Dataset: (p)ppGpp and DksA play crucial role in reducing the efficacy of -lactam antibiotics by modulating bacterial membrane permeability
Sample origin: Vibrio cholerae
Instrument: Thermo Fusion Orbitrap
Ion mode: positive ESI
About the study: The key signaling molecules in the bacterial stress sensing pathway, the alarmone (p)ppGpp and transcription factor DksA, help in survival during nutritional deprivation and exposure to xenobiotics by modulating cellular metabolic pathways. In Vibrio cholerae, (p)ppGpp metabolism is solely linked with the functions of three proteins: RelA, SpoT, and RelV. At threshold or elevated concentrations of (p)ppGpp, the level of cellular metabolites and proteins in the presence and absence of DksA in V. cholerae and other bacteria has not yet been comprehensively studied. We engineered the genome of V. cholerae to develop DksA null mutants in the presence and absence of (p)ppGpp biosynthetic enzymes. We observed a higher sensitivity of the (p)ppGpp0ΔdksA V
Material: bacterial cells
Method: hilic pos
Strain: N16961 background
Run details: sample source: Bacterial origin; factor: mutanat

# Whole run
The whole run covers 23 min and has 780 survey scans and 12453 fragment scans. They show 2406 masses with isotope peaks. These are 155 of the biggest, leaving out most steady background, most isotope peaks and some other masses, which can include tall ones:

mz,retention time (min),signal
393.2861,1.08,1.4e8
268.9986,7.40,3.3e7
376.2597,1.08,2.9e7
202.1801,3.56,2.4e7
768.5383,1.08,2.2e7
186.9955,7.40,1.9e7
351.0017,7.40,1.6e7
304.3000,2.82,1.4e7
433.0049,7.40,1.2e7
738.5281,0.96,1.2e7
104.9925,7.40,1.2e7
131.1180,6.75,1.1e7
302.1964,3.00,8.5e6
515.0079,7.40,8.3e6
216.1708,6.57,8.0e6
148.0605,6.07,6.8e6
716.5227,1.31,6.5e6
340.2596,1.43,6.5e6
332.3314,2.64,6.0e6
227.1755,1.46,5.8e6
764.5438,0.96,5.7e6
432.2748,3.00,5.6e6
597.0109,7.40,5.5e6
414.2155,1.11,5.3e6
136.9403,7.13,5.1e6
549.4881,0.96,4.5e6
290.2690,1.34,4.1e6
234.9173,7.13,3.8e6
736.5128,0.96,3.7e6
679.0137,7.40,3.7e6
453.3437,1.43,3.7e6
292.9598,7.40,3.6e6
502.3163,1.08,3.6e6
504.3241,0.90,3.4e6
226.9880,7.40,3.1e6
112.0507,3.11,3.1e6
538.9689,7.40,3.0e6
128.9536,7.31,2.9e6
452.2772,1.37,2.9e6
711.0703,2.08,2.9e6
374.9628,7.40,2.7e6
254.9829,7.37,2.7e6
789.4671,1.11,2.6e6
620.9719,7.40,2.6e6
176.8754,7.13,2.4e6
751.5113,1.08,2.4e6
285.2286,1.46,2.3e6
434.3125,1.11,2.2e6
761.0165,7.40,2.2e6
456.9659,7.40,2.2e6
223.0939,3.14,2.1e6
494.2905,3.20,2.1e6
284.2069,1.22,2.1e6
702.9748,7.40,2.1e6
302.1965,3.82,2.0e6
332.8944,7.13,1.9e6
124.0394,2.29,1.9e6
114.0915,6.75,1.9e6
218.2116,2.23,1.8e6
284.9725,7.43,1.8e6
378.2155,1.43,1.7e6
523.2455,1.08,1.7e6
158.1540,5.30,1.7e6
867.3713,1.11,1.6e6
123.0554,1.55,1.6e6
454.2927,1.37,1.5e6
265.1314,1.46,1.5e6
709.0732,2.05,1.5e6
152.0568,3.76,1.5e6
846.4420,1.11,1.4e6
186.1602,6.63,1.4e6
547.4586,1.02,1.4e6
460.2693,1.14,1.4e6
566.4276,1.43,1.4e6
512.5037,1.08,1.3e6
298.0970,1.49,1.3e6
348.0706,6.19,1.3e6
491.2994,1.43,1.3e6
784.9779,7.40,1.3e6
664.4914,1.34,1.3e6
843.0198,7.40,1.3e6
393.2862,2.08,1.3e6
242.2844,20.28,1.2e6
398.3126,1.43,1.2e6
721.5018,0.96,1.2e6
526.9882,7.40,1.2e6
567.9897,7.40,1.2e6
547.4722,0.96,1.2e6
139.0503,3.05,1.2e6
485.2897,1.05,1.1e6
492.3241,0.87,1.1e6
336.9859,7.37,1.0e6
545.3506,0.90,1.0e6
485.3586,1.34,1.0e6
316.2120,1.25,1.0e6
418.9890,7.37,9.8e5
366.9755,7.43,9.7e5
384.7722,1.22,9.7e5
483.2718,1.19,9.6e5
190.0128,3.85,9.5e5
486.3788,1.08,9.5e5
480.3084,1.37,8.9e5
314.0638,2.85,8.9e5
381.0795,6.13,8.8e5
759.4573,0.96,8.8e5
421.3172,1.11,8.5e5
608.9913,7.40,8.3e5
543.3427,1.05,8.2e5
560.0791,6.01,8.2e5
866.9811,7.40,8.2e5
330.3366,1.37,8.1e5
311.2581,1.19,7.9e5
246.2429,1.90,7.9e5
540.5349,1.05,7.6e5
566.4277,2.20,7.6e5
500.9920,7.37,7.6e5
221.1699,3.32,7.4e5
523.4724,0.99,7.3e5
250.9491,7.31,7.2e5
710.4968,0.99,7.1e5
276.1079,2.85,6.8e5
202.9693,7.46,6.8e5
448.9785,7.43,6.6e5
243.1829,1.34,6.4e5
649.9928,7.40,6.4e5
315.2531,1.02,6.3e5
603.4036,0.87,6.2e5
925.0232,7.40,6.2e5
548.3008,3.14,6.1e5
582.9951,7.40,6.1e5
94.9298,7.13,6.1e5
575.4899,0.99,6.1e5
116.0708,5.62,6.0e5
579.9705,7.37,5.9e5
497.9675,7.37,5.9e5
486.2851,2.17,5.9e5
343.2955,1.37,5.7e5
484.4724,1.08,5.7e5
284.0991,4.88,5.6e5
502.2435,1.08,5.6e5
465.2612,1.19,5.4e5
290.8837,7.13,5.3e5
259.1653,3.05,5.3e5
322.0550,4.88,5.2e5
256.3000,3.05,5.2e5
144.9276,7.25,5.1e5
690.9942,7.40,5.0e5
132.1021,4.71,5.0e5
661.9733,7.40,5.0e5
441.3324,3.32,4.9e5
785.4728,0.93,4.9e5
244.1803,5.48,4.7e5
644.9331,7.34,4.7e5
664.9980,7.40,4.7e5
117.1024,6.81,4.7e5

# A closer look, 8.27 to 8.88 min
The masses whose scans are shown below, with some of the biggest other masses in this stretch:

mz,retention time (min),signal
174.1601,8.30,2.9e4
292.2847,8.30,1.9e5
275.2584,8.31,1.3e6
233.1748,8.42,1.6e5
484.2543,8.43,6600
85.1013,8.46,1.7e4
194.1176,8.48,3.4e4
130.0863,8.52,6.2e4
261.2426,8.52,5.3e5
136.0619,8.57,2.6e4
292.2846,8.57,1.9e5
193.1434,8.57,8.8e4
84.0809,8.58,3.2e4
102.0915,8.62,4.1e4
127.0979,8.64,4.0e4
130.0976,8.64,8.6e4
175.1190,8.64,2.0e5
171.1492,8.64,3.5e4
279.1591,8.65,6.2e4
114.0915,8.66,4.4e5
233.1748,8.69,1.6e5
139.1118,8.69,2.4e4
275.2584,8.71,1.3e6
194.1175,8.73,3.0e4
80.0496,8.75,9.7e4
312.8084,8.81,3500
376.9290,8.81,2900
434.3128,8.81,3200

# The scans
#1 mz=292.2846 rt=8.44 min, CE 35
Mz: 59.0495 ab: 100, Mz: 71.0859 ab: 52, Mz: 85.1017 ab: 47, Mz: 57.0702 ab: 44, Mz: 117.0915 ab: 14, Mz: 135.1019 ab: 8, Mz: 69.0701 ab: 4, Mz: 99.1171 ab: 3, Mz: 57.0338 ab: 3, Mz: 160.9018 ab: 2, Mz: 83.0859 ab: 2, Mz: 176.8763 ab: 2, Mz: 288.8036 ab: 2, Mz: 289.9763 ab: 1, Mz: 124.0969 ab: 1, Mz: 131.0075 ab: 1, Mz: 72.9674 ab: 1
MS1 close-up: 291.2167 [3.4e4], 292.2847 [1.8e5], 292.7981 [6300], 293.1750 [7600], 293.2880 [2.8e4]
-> Ion C16H38NO3+, likely [M+NH4]+ of C16H34O3; structure open.
Fragment ions: 57.0702 = C4H9+ | 59.0495 = C3H7O+ | 69.0701 = C5H9+ | 71.0859 = C5H11+ | 85.1017 = C6H13+ | 117.0915 = C6H13O2+ | 135.1019 = C6H15O3+

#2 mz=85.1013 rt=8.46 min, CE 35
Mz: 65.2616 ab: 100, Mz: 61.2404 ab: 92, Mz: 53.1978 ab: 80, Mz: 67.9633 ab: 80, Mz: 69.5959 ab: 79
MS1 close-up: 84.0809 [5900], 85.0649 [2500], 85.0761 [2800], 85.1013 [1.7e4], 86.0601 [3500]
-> The ion is C6H13+. Possibly formed in the source. Much of the strong signal is not assigned to this ion.

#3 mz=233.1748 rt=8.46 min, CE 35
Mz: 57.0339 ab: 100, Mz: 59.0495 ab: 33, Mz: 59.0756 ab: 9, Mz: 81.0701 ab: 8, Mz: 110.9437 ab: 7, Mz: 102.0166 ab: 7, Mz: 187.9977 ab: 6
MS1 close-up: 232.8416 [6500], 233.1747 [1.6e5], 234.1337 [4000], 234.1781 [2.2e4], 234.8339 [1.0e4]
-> The ion is C12H25O4+.
Fragment ions: 57.0339 = C3H5O+ | 59.0495 = C3H7O+ | 81.0701 = C6H9+
Possible structures (probability): 0.05 C=CCOCC(C)OCC(C)OCC(C)O as [M+H]+ | 0.05 Tetrapropylene glycol, CC(O)COC(C)COC(C)COC(C)CO as [M+H-H2O]+ | 0.90 something else

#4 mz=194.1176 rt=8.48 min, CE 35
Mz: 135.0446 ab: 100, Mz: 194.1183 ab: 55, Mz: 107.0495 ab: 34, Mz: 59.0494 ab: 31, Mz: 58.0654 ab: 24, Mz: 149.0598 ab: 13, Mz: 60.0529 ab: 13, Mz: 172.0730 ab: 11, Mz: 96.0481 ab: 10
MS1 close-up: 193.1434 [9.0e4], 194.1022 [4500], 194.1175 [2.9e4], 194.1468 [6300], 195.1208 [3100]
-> The ion is C11H16NO2+.
Fragment ions: 58.0654 = C3H8N+ | 59.0494 = C3H7O+ | 107.0495 = C7H7O+ | 135.0446 = C8H7O2+ | 149.0598 = C9H9O2+ | 194.1183 = C11H16NO2+ precursor
Possible structures for C11H16NO2 [M]+ (probability): 0.33 (4-carboxyphenyl)methyl-trimethylazanium, C[N+](C)(C)Cc1ccc(C(=O)O)cc1 | 0.67 something else

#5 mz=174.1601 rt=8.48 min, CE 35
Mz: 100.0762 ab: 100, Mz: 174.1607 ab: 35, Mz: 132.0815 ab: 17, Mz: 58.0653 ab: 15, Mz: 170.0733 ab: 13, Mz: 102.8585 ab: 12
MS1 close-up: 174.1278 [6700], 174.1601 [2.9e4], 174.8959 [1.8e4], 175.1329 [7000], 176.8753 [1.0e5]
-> Ion C8H20N3O+, likely [M+H]+ of C8H19N3O; structure open.
Fragment ions: 58.0653 = C3H8N+ | 100.0762 = C5H10NO+ | 174.1607 = C8H20N3O+ precursor
Possible structures for C8H19N3O [M+H]+ (probability): 0.15 N-[3-(3-aminopropylamino)propyl]acetamide, CC(=O)NCCCNCCCN | 0.85 something else

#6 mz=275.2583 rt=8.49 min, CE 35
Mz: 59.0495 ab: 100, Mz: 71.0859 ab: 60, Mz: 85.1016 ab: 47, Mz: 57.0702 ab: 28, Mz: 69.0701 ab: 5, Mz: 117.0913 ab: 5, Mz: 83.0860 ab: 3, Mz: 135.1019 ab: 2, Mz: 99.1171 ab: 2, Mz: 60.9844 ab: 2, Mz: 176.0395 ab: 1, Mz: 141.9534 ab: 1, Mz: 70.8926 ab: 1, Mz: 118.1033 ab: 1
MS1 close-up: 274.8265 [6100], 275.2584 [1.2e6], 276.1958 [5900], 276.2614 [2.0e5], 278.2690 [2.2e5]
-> Ion C16H35O3+, likely [M+H]+ of C16H34O3; structure open.
Fragment ions: 57.0702 = C4H9+ | 59.0495 = C3H7O+ | 69.0701 = C5H9+ | 71.0859 = C5H11+ | 85.1016 = C6H13+ | 117.0913 = C6H13O2+
Possible structures for C16H34O3 [M+H]+ (probability): 0.11 1-(1-decoxypropan-2-yloxy)propan-2-ol, CCCCCCCCCCOCC(C)OCC(C)O | 0.08 CC(C)CCCC(C)CCOCC(C)OCC(C)O (in silico) | 0.81 something else

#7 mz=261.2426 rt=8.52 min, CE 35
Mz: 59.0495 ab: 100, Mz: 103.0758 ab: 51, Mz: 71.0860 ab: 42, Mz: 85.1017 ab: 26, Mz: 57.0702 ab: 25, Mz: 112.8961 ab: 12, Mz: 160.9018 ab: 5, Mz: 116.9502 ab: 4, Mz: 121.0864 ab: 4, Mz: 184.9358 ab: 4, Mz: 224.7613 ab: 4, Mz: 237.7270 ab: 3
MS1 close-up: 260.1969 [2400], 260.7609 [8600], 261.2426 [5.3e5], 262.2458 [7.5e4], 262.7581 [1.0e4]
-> Ion C15H33O3+, likely [M+H]+ of C15H32O3; structure open. Likely class: Organooxygen compounds.
Fragment ions: 57.0702 = C4H9+ | 59.0495 = C3H7O+ | 71.0860 = C5H11+ | 85.1017 = C6H13+ | 103.0758 = C5H11O2+
Possible structures for C15H32O3 [M+H]+ (probability): 0.45 1-[2-(2-methoxyethoxy)ethoxy]decane, CCCCCCCCCCOCCOCCOC | 0.55 something else

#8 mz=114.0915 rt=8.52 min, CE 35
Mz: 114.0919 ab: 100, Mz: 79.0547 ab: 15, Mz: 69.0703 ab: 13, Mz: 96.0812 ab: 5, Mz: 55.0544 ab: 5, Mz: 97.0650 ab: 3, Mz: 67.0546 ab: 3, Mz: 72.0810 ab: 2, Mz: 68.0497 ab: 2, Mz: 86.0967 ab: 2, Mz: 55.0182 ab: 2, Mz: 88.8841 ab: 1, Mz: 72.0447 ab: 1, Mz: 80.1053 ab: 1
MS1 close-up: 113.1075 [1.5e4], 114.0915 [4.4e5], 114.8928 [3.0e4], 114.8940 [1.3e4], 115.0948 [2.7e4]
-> The ion is C6H12NO+.
Fragment ions: 55.0182 = C3H3O+ | 55.0544 = C4H7+ | 67.0546 = C5H7+ | 68.0497 = C4H6N+ | 69.0703 = C5H9+ | 72.0447 = C3H6NO+ | 72.0810 = C4H10N+ | 79.0547 = C6H7+ | 86.0967 = C5H12N+ | 96.0812 = C6H10N+ | 97.0650 = C6H9O+ | 114.0919 = C6H12NO+ precursor

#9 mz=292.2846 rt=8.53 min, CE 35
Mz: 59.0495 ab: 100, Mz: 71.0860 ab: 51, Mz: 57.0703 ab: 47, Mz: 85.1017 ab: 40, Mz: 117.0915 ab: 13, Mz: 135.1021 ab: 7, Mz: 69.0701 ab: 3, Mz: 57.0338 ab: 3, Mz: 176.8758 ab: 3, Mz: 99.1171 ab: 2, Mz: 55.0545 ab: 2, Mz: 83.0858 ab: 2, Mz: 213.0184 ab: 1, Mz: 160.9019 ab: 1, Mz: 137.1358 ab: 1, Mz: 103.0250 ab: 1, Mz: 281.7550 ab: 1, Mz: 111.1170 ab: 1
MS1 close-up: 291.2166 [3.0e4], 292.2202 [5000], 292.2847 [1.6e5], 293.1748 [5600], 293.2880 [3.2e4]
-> Ion C16H38NO3+, likely [M+NH4]+ of C16H34O3; structure open.
Fragment ions: 57.0703 = C4H9+ | 59.0495 = C3H7O+ | 71.0860 = C5H11+ | 85.1017 = C6H13+ | 117.0915 = C6H13O2+ | 135.1021 = C6H15O3+

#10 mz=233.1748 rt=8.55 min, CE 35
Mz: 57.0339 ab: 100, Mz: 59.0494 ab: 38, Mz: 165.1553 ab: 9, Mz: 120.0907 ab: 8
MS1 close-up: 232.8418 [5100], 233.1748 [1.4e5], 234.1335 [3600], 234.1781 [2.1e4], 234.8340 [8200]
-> The ion is C12H25O4+.
Fragment ions: 57.0339 = C3H5O+ | 59.0494 = C3H7O+
Possible structures (probability): 0.05 3-[3-(3-prop-2-enoxypropoxy)propoxy]propan-1-ol, C=CCOCCCOCCCOCCCO as [M+H]+ | 0.05 Tetrapropylene glycol, CC(O)COC(C)COC(C)COC(C)CO as [M+H-H2O]+ | 0.04 CC=COC(C)COCC(C)OCC(C)O as [M+H]+ (in silico) | 0.86 something else

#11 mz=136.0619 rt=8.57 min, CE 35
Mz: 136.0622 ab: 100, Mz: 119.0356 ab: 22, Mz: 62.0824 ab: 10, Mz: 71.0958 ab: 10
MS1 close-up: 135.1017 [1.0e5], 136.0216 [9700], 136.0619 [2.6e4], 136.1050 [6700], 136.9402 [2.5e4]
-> The ion is C5H6N5+.
Fragment ions: 119.0356 = C5H3N4+ | 136.0622 = C5H6N5+ precursor

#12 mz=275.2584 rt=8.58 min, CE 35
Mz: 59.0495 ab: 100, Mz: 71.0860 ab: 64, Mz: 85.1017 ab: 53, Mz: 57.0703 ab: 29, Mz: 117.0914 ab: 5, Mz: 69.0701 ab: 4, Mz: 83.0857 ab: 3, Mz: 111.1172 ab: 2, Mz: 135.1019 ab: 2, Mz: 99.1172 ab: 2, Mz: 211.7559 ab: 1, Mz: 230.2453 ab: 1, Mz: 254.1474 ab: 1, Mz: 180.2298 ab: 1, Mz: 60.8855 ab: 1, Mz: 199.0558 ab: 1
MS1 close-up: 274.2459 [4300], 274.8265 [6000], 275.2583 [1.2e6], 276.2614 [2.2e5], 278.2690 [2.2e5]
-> Ion C16H35O3+, likely [M+H]+ of C16H34O3; structure open.
Fragment ions: 57.0703 = C4H9+ | 59.0495 = C3H7O+ | 69.0701 = C5H9+ | 71.0860 = C5H11+ | 85.1017 = C6H13+ | 117.0914 = C6H13O2+
Possible structures for C16H34O3 [M+H]+ (probability): 0.11 1-(1-decoxypropan-2-yloxy)propan-2-ol, CCCCCCCCCCOCC(C)OCC(C)O | 0.08 CC(C)CCCC(C)CCOCC(C)OCC(C)O (in silico) | 0.81 something else

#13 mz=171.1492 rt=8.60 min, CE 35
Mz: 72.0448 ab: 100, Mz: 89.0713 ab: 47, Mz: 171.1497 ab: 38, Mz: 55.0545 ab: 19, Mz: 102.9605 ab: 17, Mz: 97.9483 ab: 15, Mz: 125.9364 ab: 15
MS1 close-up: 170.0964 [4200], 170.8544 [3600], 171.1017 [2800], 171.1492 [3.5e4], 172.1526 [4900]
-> Ion C9H19N2O+, likely [M+H]+ of C9H18N2O; structure open.
Fragment ions: 55.0545 = C4H7+ | 72.0448 = C3H6NO+ | 89.0713 = C3H9N2O+ | 171.1497 = C9H19N2O+ precursor
Possible structures for C9H18N2O [M+H]+ (probability): 0.29 3-Cyclohexyl-1,1-dimethylurea, CN(C)C(=O)NC1CCCCC1 | 0.04 N,N,4,4,6-pentamethyl-5,6-dihydro-1,3-oxazin-2-amine, CC1CC(C)(C)N=C(N(C)C)O1 | 0.67 something else

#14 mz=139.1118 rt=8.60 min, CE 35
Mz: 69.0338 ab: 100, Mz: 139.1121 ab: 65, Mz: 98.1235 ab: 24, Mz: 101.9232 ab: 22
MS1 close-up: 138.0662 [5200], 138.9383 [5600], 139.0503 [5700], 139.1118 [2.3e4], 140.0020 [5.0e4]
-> The ion is C9H15O+.
Fragment ions: 69.0338 = C4H5O+ | 139.1121 = C9H15O+ precursor
Possible structures for C9H14O [M+H]+ (probability): 0.34 Isophorone, CC1=CC(=O)CC(C)(C)C1 | 0.66 something else

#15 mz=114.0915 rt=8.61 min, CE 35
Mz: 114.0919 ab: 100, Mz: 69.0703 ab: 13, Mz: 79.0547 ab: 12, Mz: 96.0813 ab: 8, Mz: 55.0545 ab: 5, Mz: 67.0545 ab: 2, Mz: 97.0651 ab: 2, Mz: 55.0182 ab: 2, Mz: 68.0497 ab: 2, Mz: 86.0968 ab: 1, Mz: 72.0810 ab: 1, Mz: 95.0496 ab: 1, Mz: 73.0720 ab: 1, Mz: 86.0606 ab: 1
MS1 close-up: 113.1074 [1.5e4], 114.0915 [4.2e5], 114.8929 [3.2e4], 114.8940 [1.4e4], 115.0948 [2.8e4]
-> The ion is C6H12NO+.
Fragment ions: 55.0182 = C3H3O+ | 55.0545 = C4H7+ | 67.0545 = C5H7+ | 68.0497 = C4H6N+ | 69.0703 = C5H9+ | 72.0810 = C4H10N+ | 79.0547 = C6H7+ | 86.0606 = C4H8NO+ | 86.0968 = C5H12N+ | 96.0813 = C6H10N+ | 97.0651 = C6H9O+ | 114.0919 = C6H12NO+ precursor

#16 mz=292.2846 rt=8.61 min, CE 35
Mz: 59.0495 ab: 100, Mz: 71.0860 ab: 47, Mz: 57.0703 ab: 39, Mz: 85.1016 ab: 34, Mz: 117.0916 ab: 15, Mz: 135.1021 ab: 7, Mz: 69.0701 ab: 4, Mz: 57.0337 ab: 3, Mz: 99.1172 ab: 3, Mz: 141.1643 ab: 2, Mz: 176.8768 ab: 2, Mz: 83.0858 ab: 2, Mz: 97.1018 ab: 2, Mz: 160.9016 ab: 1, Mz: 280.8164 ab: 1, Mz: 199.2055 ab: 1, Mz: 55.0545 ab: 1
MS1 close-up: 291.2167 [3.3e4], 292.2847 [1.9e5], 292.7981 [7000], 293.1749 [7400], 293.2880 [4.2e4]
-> Ion C16H38NO3+, likely [M+NH4]+ of C16H34O3; structure open.
Fragment ions: 57.0703 = C4H9+ | 59.0495 = C3H7O+ | 69.0701 = C5H9+ | 71.0860 = C5H11+ | 85.1016 = C6H13+ | 117.0916 = C6H13O2+ | 135.1021 = C6H15O3+

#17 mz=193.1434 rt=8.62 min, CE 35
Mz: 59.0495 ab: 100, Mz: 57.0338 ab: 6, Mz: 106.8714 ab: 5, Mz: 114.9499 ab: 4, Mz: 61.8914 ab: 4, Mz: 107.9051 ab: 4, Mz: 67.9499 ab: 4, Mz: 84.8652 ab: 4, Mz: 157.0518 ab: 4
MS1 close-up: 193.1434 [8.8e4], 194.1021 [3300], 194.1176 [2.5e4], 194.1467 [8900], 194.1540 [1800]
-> The ion is C9H21O4+.
Fragment ions: 57.0338 = C3H5O+ | 59.0495 = C3H7O+
Possible structures for C9H20O4 [M+H]+ (probability): 0.26 2-[2-(2-hydroxypropoxy)propoxy]propan-1-ol, CC(O)COC(C)COC(C)CO | 0.04 CC(CO)OCCCOCCCO (in silico) | 0.70 something else

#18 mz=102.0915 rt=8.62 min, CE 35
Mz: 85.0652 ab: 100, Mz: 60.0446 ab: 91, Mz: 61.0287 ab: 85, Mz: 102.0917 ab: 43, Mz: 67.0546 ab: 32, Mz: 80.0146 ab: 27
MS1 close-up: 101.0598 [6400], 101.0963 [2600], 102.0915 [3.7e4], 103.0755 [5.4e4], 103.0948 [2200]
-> The ion is C5H12NO+.
Fragment ions: 60.0446 = C2H6NO+ | 67.0546 = C5H7+ | 85.0652 = C5H9O+ | 102.0917 = C5H12NO+ precursor

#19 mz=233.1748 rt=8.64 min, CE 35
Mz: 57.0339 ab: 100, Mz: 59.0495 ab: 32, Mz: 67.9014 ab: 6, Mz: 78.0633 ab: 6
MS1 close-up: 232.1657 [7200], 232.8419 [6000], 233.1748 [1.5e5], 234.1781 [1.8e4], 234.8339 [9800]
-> The ion is C12H25O4+.
Fragment ions: 57.0339 = C3H5O+ | 59.0495 = C3H7O+
Possible structures (probability): 0.05 Tetrapropylene glycol, CC(O)COC(C)COC(C)COC(C)CO as [M+H-H2O]+ | 0.04 3-[3-(3-prop-2-enoxypropoxy)propoxy]propan-1-ol, C=CCOCCCOCCCOCCCO as [M+H]+ | 0.04 CC=COC(C)COCC(C)OCC(C)O as [M+H]+ (in silico) | 0.87 something else

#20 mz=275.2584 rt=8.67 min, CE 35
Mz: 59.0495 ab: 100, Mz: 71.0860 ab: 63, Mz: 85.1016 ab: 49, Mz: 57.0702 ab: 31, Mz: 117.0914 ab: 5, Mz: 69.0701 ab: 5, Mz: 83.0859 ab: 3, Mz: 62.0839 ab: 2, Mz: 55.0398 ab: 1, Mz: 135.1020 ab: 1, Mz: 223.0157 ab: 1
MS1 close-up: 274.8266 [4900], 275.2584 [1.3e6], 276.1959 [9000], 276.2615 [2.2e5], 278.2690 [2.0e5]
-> Ion C16H35O3+, likely [M+H]+ of C16H34O3; structure open.
Fragment ions: 57.0702 = C4H9+ | 59.0495 = C3H7O+ | 69.0701 = C5H9+ | 71.0860 = C5H11+ | 85.1016 = C6H13+ | 117.0914 = C6H13O2+
Possible structures for C16H34O3 [M+H]+ (probability): 0.11 1-(1-decoxypropan-2-yloxy)propan-2-ol, CCCCCCCCCCOCC(C)OCC(C)O | 0.08 CC(C)CCCC(C)CCOCC(C)OCC(C)O (in silico) | 0.81 something else

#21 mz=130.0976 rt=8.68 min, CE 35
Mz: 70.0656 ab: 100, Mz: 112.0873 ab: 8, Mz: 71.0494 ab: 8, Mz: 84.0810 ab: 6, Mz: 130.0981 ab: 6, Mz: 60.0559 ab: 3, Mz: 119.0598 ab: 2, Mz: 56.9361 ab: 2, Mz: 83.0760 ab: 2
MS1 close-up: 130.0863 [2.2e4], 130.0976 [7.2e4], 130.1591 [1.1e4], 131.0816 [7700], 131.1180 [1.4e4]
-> The ion is C5H12N3O+. Possibly formed in the source.
Fragment ions: 70.0656 = C4H8N+ | 71.0494 = C4H7O+ | 112.0873 = C5H10N3+ | 130.0981 = C5H12N3O+ precursor

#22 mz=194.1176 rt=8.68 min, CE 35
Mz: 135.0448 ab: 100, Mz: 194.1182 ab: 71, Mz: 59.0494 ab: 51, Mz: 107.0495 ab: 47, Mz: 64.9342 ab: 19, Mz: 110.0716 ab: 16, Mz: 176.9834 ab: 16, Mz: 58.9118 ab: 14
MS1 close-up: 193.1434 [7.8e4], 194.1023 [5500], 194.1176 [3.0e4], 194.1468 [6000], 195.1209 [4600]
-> The ion is C11H16NO2+.
Fragment ions: 59.0494 = C3H7O+ | 107.0495 = C7H7O+ | 135.0448 = C8H7O2+ | 194.1182 = C11H16NO2+ precursor
Possible structures for C11H16NO2 [M]+ (probability): 0.33 (4-carboxyphenyl)methyl-trimethylazanium, C[N+](C)(C)Cc1ccc(C(=O)O)cc1 | 0.67 something else

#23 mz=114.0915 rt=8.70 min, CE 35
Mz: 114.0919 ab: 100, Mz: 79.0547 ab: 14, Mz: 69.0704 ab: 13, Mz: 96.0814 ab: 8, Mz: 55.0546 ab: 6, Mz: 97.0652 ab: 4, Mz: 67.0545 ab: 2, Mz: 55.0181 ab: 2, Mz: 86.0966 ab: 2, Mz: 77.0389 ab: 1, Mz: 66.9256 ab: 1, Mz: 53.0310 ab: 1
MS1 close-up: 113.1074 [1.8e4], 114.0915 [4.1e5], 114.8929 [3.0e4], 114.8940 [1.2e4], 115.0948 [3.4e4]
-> The ion is C6H12NO+.
Fragment ions: 55.0181 = C3H3O+ | 55.0546 = C4H7+ | 67.0545 = C5H7+ | 69.0704 = C5H9+ | 79.0547 = C6H7+ | 86.0966 = C5H12N+ | 96.0814 = C6H10N+ | 97.0652 = C6H9O+ | 114.0919 = C6H12NO+ precursor

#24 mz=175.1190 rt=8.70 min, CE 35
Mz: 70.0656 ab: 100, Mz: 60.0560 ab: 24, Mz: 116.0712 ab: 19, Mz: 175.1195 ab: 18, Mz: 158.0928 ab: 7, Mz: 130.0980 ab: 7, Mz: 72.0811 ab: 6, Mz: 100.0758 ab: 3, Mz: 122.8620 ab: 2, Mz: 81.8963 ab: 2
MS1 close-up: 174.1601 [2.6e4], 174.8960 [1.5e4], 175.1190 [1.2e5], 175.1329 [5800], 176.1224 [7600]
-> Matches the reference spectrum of Arginine. Formula C6H14N4O2, ion [M+H]+, structure N=C(N)NCCCC(N)C(=O)O.
Fragment ions: 70.0656 = C4H8N+ | 72.0811 = C4H10N+ | 116.0712 = C5H10NO2+ (*CCCC(N)C(=O)O) | 130.0980 = C5H12N3O+ | 158.0928 = C6H12N3O2+ | 175.1195 = C6H15N4O2+ precursor

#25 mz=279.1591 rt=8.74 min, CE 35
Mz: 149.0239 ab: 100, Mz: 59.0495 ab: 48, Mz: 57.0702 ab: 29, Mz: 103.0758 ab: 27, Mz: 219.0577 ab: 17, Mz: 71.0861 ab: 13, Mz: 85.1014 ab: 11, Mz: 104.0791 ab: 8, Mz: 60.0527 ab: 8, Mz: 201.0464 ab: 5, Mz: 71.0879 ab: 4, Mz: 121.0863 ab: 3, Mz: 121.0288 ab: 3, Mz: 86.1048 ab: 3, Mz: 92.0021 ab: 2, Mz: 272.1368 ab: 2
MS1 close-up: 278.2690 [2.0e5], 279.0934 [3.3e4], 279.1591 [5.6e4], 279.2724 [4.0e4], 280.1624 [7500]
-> The ion is C16H23O4+.
Fragment ions: 57.0702 = C4H9+ | 59.0495 = C3H7O+ | 71.0861 = C5H11+ | 85.1014 = C6H13+ | 103.0758 = C5H11O2+ | 149.0239 = C8H5O3+
Possible structures for C16H22O4 [M+H]+ (probability): 0.21 Octyl hydrogen phthalate, CCCCCCCCOC(=O)c1ccccc1C(=O)O | 0.08 Diisobutyl phthalate, CC(C)COC(=O)c1ccccc1C(=O)OCC(C)C | 0.06 Dibutyl phthalate, CCCCOC(=O)c1ccccc1C(=O)OCCCC | 0.65 something else

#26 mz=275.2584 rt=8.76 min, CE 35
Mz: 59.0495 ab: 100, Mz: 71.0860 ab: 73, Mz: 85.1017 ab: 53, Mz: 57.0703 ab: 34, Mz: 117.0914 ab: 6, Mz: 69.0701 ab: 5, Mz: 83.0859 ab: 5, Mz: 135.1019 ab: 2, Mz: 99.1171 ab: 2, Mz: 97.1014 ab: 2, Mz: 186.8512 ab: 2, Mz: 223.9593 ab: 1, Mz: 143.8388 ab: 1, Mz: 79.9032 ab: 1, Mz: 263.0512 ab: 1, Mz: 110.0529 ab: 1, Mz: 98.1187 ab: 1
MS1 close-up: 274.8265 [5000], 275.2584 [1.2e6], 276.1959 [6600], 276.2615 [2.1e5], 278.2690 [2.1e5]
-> Ion C16H35O3+, likely [M+H]+ of C16H34O3; structure open.
Fragment ions: 57.0703 = C4H9+ | 59.0495 = C3H7O+ | 69.0701 = C5H9+ | 71.0860 = C5H11+ | 83.0859 = C6H11+ | 85.1017 = C6H13+ | 117.0914 = C6H13O2+
Possible structures for C16H34O3 [M+H]+ (probability): 0.11 1-(1-decoxypropan-2-yloxy)propan-2-ol, CCCCCCCCCCOCC(C)OCC(C)O | 0.08 CC(C)CCCC(C)CCOCC(C)OCC(C)O (in silico) | 0.81 something else

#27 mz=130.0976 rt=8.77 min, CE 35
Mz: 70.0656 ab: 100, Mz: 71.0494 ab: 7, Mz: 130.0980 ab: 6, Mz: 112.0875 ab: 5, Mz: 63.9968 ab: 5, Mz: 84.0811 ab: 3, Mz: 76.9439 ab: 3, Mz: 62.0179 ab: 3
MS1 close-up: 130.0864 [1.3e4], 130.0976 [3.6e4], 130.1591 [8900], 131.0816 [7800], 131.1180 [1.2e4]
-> The ion is C5H12N3O+. Possibly formed in the source.
Fragment ions: 70.0656 = C4H8N+ | 71.0494 = C4H7O+ | 112.0875 = C5H10N3+ | 130.0980 = C5H12N3O+ precursor

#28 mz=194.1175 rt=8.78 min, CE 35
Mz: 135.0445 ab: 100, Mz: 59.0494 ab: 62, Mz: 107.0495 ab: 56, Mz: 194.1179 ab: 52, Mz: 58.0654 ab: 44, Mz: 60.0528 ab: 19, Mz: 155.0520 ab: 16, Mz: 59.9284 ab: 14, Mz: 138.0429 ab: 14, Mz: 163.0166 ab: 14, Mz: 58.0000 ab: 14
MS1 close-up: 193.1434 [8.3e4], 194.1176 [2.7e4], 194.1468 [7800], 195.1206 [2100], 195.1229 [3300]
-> The ion is C11H16NO2+.
Fragment ions: 58.0654 = C3H8N+ | 59.0494 = C3H7O+ | 107.0495 = C7H7O+ | 135.0445 = C8H7O2+ | 194.1179 = C11H16NO2+ precursor
Possible structures for C11H16NO2 [M]+ (probability): 0.33 (4-carboxyphenyl)methyl-trimethylazanium, C[N+](C)(C)Cc1ccc(C(=O)O)cc1 | 0.67 something else

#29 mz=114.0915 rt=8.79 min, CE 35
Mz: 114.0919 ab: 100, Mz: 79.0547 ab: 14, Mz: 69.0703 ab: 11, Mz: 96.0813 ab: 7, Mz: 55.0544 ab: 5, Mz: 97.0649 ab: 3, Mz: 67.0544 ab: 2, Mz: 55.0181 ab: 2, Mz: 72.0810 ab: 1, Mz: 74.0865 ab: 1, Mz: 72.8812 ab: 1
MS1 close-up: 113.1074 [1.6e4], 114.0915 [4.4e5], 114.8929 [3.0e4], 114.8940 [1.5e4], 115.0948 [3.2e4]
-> The ion is C6H12NO+.
Fragment ions: 55.0181 = C3H3O+ | 55.0544 = C4H7+ | 67.0544 = C5H7+ | 69.0703 = C5H9+ | 72.0810 = C4H10N+ | 79.0547 = C6H7+ | 96.0813 = C6H10N+ | 97.0649 = C6H9O+ | 114.0919 = C6H12NO+ precursor

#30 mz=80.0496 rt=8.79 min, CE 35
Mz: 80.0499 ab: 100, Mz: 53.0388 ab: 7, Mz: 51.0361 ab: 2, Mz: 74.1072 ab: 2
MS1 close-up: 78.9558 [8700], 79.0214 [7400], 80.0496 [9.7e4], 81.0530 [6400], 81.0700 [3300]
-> The ion is C5H6N+.
Fragment ions: 53.0388 = C4H5+ | 80.0499 = C5H6N+ precursor

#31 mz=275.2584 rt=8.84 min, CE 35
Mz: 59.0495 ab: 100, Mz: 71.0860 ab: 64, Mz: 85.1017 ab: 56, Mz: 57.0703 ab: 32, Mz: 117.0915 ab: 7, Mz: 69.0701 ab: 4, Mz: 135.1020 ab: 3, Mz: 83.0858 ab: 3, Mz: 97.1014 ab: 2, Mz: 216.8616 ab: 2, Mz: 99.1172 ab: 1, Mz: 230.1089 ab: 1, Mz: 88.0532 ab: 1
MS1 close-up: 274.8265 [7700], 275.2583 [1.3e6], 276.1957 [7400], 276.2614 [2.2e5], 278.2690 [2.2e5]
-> Ion C16H35O3+, likely [M+H]+ of C16H34O3; structure open.
Fragment ions: 57.0703 = C4H9+ | 59.0495 = C3H7O+ | 69.0701 = C5H9+ | 71.0860 = C5H11+ | 85.1017 = C6H13+ | 117.0915 = C6H13O2+
Possible structures for C16H34O3 [M+H]+ (probability): 0.11 1-(1-decoxypropan-2-yloxy)propan-2-ol, CCCCCCCCCCOCC(C)OCC(C)O | 0.08 CC(C)CCCC(C)CCOCC(C)OCC(C)O (in silico) | 0.81 something else

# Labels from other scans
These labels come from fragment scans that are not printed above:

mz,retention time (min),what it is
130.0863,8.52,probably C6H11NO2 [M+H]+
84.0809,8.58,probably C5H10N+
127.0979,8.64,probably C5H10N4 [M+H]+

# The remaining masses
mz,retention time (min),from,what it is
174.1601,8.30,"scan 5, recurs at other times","probably C8H19N3O [M+H]+ (perhaps background, or a peak's tail)"
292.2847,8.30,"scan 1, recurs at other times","probably C16H34O3 [M+NH4]+ (perhaps background, or a peak's tail)"
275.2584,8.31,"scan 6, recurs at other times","probably C16H34O3 [M+H]+ (perhaps background, or a peak's tail)"
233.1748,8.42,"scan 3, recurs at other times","C12H25O4+ (perhaps background, or a peak's tail)"
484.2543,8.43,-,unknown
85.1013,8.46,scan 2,probably C6H13+ (the spectrum may be mixed)
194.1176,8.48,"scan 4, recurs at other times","C11H16NO2+ (perhaps background, or a peak's tail)"
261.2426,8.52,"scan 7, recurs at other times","probably C15H32O3 [M+H]+ (perhaps background, or a peak's tail)"
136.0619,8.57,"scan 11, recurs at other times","C5H6N5+ (perhaps background, or a peak's tail)"
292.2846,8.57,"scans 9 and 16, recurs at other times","probably C16H34O3 [M+NH4]+ (perhaps background, or a peak's tail)"
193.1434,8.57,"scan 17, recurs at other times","C9H21O4+ (perhaps background, or a peak's tail)"
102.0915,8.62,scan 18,C5H12NO+
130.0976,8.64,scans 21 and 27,C5H12N3O+
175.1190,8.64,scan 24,"putatively Arginine, C6H14N4O2 [M+H]+"
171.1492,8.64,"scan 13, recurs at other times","probably C9H18N2O [M+H]+ (perhaps background, or a peak's tail)"
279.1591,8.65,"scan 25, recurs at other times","C16H23O4+ (perhaps background, or a peak's tail)"
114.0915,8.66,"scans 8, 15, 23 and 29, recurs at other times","C6H12NO+ (perhaps background, or a peak's tail)"
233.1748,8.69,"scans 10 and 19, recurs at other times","C12H25O4+ (perhaps background, or a peak's tail)"
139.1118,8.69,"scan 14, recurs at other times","C9H15O+ (perhaps background, or a peak's tail)"
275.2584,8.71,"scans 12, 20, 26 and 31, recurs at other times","probably C16H34O3 [M+H]+ (perhaps background, or a peak's tail)"
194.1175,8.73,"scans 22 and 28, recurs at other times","C11H16NO2+ (perhaps background, or a peak's tail)"
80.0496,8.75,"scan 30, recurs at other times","C5H6N+ (perhaps background, or a peak's tail)"
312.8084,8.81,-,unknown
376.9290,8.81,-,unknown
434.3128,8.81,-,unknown